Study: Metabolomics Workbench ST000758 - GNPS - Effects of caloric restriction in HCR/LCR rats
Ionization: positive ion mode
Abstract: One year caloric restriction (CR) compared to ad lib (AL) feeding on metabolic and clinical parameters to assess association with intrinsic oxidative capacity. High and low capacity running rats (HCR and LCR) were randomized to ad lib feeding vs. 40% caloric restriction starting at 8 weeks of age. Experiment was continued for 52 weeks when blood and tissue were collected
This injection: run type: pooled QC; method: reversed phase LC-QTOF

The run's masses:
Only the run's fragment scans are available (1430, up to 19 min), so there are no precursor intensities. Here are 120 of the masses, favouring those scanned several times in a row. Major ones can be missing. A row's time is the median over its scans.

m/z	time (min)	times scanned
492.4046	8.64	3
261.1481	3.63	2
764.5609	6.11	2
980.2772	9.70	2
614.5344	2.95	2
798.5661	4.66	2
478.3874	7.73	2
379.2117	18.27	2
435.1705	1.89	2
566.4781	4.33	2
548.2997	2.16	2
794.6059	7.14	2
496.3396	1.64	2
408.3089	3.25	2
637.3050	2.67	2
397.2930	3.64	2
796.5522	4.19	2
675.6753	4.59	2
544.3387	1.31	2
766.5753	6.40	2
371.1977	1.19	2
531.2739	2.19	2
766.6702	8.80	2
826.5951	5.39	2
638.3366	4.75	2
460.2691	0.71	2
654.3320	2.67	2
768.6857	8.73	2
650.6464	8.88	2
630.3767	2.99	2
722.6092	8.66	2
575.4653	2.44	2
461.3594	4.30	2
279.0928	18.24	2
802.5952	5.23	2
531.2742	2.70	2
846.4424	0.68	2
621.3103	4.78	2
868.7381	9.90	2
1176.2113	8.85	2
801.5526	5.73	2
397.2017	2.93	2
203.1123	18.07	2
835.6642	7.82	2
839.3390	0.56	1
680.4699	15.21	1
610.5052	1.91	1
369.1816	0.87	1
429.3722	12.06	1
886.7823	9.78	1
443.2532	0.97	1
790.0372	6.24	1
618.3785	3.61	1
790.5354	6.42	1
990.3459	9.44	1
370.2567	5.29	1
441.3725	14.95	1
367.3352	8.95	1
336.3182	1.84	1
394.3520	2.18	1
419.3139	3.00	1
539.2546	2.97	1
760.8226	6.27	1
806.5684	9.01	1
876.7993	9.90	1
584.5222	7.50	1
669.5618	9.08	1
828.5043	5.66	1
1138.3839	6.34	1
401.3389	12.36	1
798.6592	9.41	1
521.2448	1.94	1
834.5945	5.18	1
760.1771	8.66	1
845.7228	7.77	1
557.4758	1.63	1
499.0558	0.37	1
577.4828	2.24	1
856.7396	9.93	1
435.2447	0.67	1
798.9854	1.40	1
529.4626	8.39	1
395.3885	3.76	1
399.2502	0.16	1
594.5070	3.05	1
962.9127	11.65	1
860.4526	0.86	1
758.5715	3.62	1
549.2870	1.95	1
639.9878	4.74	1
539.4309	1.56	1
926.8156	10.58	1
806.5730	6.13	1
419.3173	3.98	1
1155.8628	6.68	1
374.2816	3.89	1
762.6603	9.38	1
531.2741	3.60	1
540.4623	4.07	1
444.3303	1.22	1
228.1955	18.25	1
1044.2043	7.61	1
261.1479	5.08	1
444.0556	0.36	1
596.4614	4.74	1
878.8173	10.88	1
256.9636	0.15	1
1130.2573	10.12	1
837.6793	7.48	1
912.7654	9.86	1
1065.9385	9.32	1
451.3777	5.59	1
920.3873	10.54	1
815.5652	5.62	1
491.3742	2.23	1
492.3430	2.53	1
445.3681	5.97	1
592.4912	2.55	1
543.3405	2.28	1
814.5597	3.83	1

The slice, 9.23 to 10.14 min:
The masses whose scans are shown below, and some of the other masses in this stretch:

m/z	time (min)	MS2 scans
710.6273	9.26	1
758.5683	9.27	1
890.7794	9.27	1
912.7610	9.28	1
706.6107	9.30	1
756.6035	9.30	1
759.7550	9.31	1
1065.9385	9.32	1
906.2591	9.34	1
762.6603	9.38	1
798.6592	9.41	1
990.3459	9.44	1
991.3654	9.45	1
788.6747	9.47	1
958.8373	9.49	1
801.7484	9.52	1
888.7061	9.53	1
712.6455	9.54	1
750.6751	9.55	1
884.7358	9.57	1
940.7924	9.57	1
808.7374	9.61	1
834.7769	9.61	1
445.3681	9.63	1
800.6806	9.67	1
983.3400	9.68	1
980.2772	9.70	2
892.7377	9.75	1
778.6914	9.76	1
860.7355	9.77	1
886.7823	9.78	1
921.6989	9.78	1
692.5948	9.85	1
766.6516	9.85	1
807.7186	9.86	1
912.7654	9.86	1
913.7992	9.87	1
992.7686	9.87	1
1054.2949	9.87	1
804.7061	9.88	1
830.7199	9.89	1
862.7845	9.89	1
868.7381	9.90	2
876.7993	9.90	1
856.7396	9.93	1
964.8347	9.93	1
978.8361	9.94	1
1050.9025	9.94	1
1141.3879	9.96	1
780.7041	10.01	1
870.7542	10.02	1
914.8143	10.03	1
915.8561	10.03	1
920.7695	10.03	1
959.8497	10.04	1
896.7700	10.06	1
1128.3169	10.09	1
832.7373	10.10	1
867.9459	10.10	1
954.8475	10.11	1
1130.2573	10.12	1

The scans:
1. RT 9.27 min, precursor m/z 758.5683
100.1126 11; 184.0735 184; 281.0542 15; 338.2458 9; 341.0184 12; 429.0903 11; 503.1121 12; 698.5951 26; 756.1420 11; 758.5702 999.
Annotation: Lipid: PC 34:2 (C42H80NO8P, [M+H]+).
Peaks: 100.1126 = C6H14N+; 184.0735 = C5H15NO4P+; 338.2458 = C16H37NO4P+; 758.5702 = precursor

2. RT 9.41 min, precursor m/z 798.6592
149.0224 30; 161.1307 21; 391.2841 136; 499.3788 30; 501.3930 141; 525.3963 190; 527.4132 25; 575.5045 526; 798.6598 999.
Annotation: Best ion formula, uncertain: C50H88NO6+.
Peaks: 391.2841 = C24H39O4+; 499.3788 = C32H51O4+; 501.3930 = C32H53O4+; 525.3963 = C34H53O4+; 527.4132 = C34H55O4+; 575.5045 = C37H67O4+; 798.6598 = precursor

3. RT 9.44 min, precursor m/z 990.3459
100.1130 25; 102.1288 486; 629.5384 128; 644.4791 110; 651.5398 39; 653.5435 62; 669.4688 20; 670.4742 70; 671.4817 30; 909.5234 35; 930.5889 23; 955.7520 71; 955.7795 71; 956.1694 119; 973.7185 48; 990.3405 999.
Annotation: By mass alone: 102.1288 C6H16N+, 100.1130 C6H14N+. No confident formula. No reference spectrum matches.

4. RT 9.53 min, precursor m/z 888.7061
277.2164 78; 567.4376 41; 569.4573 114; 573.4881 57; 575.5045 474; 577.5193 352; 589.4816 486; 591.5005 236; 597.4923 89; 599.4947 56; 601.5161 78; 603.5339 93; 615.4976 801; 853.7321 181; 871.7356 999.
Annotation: Ion formula C57H94NO6+; adduct and structure open. Likely class: Glycerolipids.
Peaks: 277.2164 = C18H29O2+; 569.4573 = C37H61O4+; 573.4881 = C37H65O4+; 575.5045 = C37H67O4+; 577.5193 = C37H69O4+; 589.4816 = C37H65O5+; 591.5005 = C37H67O5+; 601.5161 = C39H69O4+; 603.5339 = C39H71O4+; 615.4976 = C39H67O5+

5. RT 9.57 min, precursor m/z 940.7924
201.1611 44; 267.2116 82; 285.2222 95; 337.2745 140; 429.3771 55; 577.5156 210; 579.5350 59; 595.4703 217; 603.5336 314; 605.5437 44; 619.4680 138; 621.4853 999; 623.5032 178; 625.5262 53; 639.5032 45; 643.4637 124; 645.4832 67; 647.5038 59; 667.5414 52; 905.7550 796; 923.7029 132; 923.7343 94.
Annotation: Best ion formula, uncertain: C59H106NO7+. This scan alone may not settle the call.
Peaks: 267.2116 = C20H27+; 285.2222 = C20H29O+; 337.2745 = C21H37O3+; 579.5350 = C37H71O4+; 595.4703 = C39H63O4+; 603.5336 = C39H71O4+; 623.5032 = C41H67O4+; 639.5032 = C41H67O5+; 905.7550 = C59H101O6+ (H2O + NH3 lost)

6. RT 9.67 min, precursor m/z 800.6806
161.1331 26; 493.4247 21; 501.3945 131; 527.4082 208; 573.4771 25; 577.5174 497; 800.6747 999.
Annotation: Best ion formula, uncertain: C50H90NO6+.
Peaks: 161.1331 = C12H17+; 493.4247 = C31H57O4+; 501.3945 = C32H53O4+; 527.4082 = C34H55O4+; 577.5174 = C37H69O4+; 800.6747 = precursor

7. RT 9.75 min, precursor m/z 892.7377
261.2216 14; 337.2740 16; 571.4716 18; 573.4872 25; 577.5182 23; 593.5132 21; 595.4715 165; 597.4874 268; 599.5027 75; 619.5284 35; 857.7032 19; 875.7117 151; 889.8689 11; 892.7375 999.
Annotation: triacylglycerol; TG 54:8; C57H94O6; [M+NH4]+.
Peaks: 261.2216 = C18H29O+; 337.2740 = C21H37O3+; 571.4716 = C37H63O4+; 573.4872 = C37H65O4+; 577.5182 = C37H69O4+; 593.5132 = C37H69O5+; 595.4715 = C39H63O4+; 597.4874 = C39H65O4+; 599.5027 = C39H67O4+; 619.5284 = C39H71O5+; 857.7032 = C57H93O5+ (H2O + NH3 lost); 875.7117 = C57H95O6+ (NH3 lost); 892.7375 = precursor

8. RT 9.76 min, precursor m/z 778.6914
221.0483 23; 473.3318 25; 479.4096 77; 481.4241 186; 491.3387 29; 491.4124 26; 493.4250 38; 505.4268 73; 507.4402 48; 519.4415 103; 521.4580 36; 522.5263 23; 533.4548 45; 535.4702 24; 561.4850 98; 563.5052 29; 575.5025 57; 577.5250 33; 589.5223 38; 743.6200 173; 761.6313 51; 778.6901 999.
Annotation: [M+NH4]+ of TG 45:2, C48H88O6 (rule-based lipid annotation).
Peaks: 479.4096 = C30H55O4+; 481.4241 = C30H57O4+; 491.4124 = C31H55O4+; 493.4250 = C31H57O4+; 505.4268 = C32H57O4+; 507.4402 = C32H59O4+; 519.4415 = C33H59O4+; 521.4580 = C33H61O4+; 522.5263 = C34H68NO2+; 533.4548 = C34H61O4+; 535.4702 = C34H63O4+; 561.4850 = C36H65O4+; 563.5052 = C36H67O4+; 575.5025 = C37H67O4+; 589.5223 = C38H69O4+; 778.6901 = precursor

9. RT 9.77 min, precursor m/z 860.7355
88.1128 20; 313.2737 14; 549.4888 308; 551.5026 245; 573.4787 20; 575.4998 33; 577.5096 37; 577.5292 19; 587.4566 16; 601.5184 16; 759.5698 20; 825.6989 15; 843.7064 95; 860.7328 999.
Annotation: C53H98NO7+; most likely C53H94O7 as [M+NH4]+. No structure assigned.
Peaks: 313.2737 = C19H37O3+; 549.4888 = C35H65O4+; 551.5026 = C35H67O4+; 577.5096 = C36H67NO4+•; 601.5184 = C39H69O4+; 825.6989 = C53H93O6+ (H2O + NH3 lost); 843.7064 = C53H95O7+ (NH3 lost); 860.7328 = precursor

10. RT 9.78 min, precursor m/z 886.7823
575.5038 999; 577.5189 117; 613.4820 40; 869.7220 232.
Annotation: C56H104NO6+; most likely C56H100O6 as [M+NH4]+. No structure assigned. Likely class: Glycerolipids.
Peaks: 575.5038 = C37H67O4+; 577.5189 = C37H69O4+

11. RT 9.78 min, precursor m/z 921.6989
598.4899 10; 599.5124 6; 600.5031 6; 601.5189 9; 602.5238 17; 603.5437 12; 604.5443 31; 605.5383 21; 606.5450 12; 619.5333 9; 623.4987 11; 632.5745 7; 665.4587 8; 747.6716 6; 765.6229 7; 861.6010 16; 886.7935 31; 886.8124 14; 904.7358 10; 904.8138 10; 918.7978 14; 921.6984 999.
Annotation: Best ion formula, uncertain: C59H94NaO6+. This ion alone may not settle the call.

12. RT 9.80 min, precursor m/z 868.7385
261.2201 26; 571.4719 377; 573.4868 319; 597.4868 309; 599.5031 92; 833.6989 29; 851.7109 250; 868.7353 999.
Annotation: Level 3: TG 52:6 | C55H94O6 | [M+NH4]+.
Peaks: 261.2201 = C18H29O+; 571.4719 = C37H63O4+; 573.4868 = C37H65O4+; 597.4868 = C39H65O4+; 599.5031 = C39H67O4+; 833.6989 = C55H93O5+ (H2O + NH3 lost); 851.7109 = C55H95O6+ (NH3 lost); 868.7353 = precursor

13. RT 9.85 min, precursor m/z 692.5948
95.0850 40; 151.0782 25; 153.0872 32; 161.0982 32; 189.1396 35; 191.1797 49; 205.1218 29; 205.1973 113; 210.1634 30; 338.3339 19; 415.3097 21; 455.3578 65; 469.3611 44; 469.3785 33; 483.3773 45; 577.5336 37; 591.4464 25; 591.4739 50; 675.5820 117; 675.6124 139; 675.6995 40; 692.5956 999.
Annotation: By mass alone: 95.0850 C7H11+. No confident formula. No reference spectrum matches.

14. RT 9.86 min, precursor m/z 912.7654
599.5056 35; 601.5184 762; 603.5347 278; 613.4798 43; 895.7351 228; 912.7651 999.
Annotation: Best ion formula, uncertain: C57H102NO7+.
Peaks: 599.5056 = C39H67O4+; 601.5184 = C39H69O4+; 603.5347 = C39H71O4+; 613.4798 = C39H65O5+; 895.7351 = C57H99O7+ (NH3 lost); 912.7651 = precursor

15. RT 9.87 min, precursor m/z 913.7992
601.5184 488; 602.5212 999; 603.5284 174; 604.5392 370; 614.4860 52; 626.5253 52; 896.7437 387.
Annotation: Best ion formula, uncertain: C58H106NO6+. The selected precursor is its M+1 isotope peak.

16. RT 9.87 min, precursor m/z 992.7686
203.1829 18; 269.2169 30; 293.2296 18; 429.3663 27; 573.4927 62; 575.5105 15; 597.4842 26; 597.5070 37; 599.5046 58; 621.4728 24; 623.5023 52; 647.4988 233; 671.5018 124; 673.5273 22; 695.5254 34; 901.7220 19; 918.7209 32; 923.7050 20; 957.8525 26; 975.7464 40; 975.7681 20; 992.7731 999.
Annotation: Ion formula C65H102NO6+; adduct and structure open. Likely class: Glycerolipids.
Peaks: 573.4927 = C40H63NO+•; 599.5046 = C39H67O4+; 621.4728 = C40H63NO4+•; 623.5023 = C41H67O4+; 671.5018 = C45H67O4+; 695.5254 = C44H71O6+; 975.7464 = C65H99O6+ (NH3 lost); 992.7731 = precursor

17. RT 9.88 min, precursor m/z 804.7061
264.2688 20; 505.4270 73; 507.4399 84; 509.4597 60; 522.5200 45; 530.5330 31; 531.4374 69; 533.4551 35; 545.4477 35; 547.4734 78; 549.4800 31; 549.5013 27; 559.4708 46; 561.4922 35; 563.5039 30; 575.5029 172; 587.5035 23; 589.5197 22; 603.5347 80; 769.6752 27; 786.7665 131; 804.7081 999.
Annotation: Ion formula C50H94NO6+; adduct and structure open. Likely class: Glycerolipids.
Peaks: 264.2688 = C18H34N+; 505.4270 = C32H57O4+; 507.4399 = C32H59O4+; 509.4597 = C32H61O4+; 522.5200 = C38H66+•; 530.5330 = C36H68NO+; 533.4551 = C34H61O4+; 545.4477 = C34H59NO4+•; 547.4734 = C35H63O4+; 559.4708 = C36H63O4+; 563.5039 = C36H67O4+; 575.5029 = C37H67O4+; 587.5035 = C38H67O4+; 589.5197 = C38H69O4+; 603.5347 = C39H71O4+; 769.6752 = C50H89O5+ (H2O + NH3 lost); 804.7081 = precursor

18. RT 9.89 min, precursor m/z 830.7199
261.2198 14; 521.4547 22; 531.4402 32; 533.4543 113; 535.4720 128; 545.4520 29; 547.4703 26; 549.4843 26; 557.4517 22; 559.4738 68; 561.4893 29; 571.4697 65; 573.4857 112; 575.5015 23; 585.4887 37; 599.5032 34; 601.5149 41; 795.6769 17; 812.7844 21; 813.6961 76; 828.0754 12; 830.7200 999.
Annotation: Level 3: TG 49:4 | C52H92O6 | [M+NH4]+. Only the total of carbons and double bonds is known.
Peaks: 521.4547 = C33H61O4+; 531.4402 = C34H59O4+; 533.4543 = C34H61O4+; 535.4720 = C34H63O4+; 547.4703 = C35H63O4+; 559.4738 = C36H63O4+; 561.4893 = C36H65O4+; 571.4697 = C37H63O4+; 573.4857 = C37H65O4+; 575.5015 = C37H67O4+; 585.4887 = C38H65O4+; 599.5032 = C39H67O4+; 813.6961 = C52H93O6+ (NH3 lost); 830.7200 = precursor

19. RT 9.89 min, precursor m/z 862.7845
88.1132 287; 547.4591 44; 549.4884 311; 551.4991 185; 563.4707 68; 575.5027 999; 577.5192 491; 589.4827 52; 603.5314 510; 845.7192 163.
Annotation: Ion formula C54H104NO6+; adduct and structure open. Likely class: Glycerolipids.
Peaks: 549.4884 = C35H65O4+; 563.4707 = C35H63O5+; 575.5027 = C37H67O4+; 577.5192 = C37H69O4+

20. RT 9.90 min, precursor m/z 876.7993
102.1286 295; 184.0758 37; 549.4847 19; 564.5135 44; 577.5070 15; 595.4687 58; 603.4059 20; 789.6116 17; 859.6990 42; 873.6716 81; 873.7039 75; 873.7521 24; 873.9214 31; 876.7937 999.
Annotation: Best ion formula, uncertain: C55H106NO6+.
Peaks: 184.0758 = C12H10NO+; 876.7937 = precursor

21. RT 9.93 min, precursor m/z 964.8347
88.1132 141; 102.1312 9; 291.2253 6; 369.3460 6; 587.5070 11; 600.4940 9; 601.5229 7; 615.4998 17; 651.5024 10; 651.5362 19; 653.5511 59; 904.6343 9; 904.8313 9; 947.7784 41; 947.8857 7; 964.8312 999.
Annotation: Ion formula C62H110NO6+; adduct and structure open. Likely class: Glycerolipids.
Peaks: 615.4998 = C39H67O5+; 651.5024 = C42H67O5+; 651.5362 = C43H71O4+; 653.5511 = C43H73O4+; 964.8312 = precursor

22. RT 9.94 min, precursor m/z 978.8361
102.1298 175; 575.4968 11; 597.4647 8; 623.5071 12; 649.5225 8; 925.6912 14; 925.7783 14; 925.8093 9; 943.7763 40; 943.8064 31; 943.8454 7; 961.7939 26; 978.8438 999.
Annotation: Best ion formula, uncertain: C63H110NO6+. The selected precursor is its M+2 isotope peak.

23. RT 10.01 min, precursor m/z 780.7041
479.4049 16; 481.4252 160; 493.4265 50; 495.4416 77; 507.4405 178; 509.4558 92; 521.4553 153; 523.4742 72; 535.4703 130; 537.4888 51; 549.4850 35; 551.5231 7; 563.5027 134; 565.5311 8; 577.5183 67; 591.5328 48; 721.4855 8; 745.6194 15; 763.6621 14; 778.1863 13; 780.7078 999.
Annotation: Level 3: TG 45:1 | C48H90O6 | [M+NH4]+.
Peaks: 481.4252 = C30H57O4+; 493.4265 = C31H57O4+; 495.4416 = C31H59O4+; 507.4405 = C32H59O4+; 509.4558 = C32H61O4+; 521.4553 = C33H61O4+; 523.4742 = C33H63O4+; 535.4703 = C34H63O4+; 537.4888 = C34H65O4+; 549.4850 = C35H65O4+; 563.5027 = C36H67O4+; 577.5183 = C37H69O4+; 591.5328 = C38H71O4+; 780.7078 = precursor

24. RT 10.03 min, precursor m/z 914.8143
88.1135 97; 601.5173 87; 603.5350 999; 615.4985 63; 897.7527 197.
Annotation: C58H108NO6+; most likely C58H104O6 as [M+NH4]+. No structure assigned. Likely class: Glycerolipids.
Peaks: 601.5173 = C39H69O4+; 603.5350 = C39H71O4+; 615.4985 = C39H67O5+

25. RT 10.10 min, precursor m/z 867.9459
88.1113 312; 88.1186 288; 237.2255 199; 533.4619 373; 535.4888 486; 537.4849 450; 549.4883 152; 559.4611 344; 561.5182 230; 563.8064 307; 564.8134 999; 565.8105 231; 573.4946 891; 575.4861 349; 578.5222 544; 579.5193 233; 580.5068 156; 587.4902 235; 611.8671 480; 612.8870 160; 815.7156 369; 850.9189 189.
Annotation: Losses from the precursor: NH3 to 850.9189. By mass alone: 88.1113 C5H14N+. No confident formula. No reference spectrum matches.

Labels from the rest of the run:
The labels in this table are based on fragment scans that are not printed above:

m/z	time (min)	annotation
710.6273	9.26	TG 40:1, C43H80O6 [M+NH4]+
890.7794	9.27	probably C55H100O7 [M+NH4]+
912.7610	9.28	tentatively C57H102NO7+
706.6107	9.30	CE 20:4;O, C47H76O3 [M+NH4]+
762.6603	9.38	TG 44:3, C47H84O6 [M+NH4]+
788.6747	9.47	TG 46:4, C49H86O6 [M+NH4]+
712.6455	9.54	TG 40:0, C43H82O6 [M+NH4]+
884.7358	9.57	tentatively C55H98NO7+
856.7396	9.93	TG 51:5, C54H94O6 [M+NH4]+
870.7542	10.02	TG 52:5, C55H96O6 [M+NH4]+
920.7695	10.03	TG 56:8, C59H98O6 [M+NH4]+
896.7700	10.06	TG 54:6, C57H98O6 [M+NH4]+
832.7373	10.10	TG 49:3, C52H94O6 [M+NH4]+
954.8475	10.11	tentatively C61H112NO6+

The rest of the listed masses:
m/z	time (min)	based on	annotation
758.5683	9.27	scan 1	PC 34:2, C42H80NO8P [M+H]+
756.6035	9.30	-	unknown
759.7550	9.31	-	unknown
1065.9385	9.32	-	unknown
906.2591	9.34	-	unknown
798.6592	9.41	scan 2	tentatively C50H88NO6+
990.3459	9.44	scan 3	unknown
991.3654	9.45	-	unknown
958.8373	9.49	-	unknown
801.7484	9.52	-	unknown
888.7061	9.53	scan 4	C57H94NO6+
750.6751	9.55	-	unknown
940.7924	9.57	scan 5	tentatively C59H106NO7+
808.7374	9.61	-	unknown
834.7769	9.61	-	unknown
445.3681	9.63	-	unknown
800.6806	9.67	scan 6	tentatively C50H90NO6+
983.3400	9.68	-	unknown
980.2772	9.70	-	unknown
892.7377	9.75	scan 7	TG 54:8, C57H94O6 [M+NH4]+
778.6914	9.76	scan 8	TG 45:2, C48H88O6 [M+NH4]+
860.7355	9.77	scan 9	probably C53H94O7 [M+NH4]+
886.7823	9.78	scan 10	probably C56H100O6 [M+NH4]+
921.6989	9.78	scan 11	tentatively C59H94NaO6+
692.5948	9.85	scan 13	unknown
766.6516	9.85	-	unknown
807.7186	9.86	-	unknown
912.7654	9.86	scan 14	tentatively C57H102NO7+
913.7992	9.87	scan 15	perhaps an isotope peak of C58H106NO6+
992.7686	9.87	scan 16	C65H102NO6+
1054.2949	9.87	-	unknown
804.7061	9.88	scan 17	C50H94NO6+
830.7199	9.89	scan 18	TG 49:4, C52H92O6 [M+NH4]+
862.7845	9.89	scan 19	C54H104NO6+
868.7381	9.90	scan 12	TG 52:6, C55H94O6 [M+NH4]+
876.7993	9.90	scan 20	tentatively C55H106NO6+
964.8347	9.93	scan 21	C62H110NO6+
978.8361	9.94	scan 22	perhaps an isotope peak of C63H110NO6+
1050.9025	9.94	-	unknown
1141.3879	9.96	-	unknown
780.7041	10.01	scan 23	TG 45:1, C48H90O6 [M+NH4]+
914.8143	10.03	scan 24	probably C58H104O6 [M+NH4]+
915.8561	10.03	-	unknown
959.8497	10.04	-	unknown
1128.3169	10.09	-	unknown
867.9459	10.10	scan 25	unknown
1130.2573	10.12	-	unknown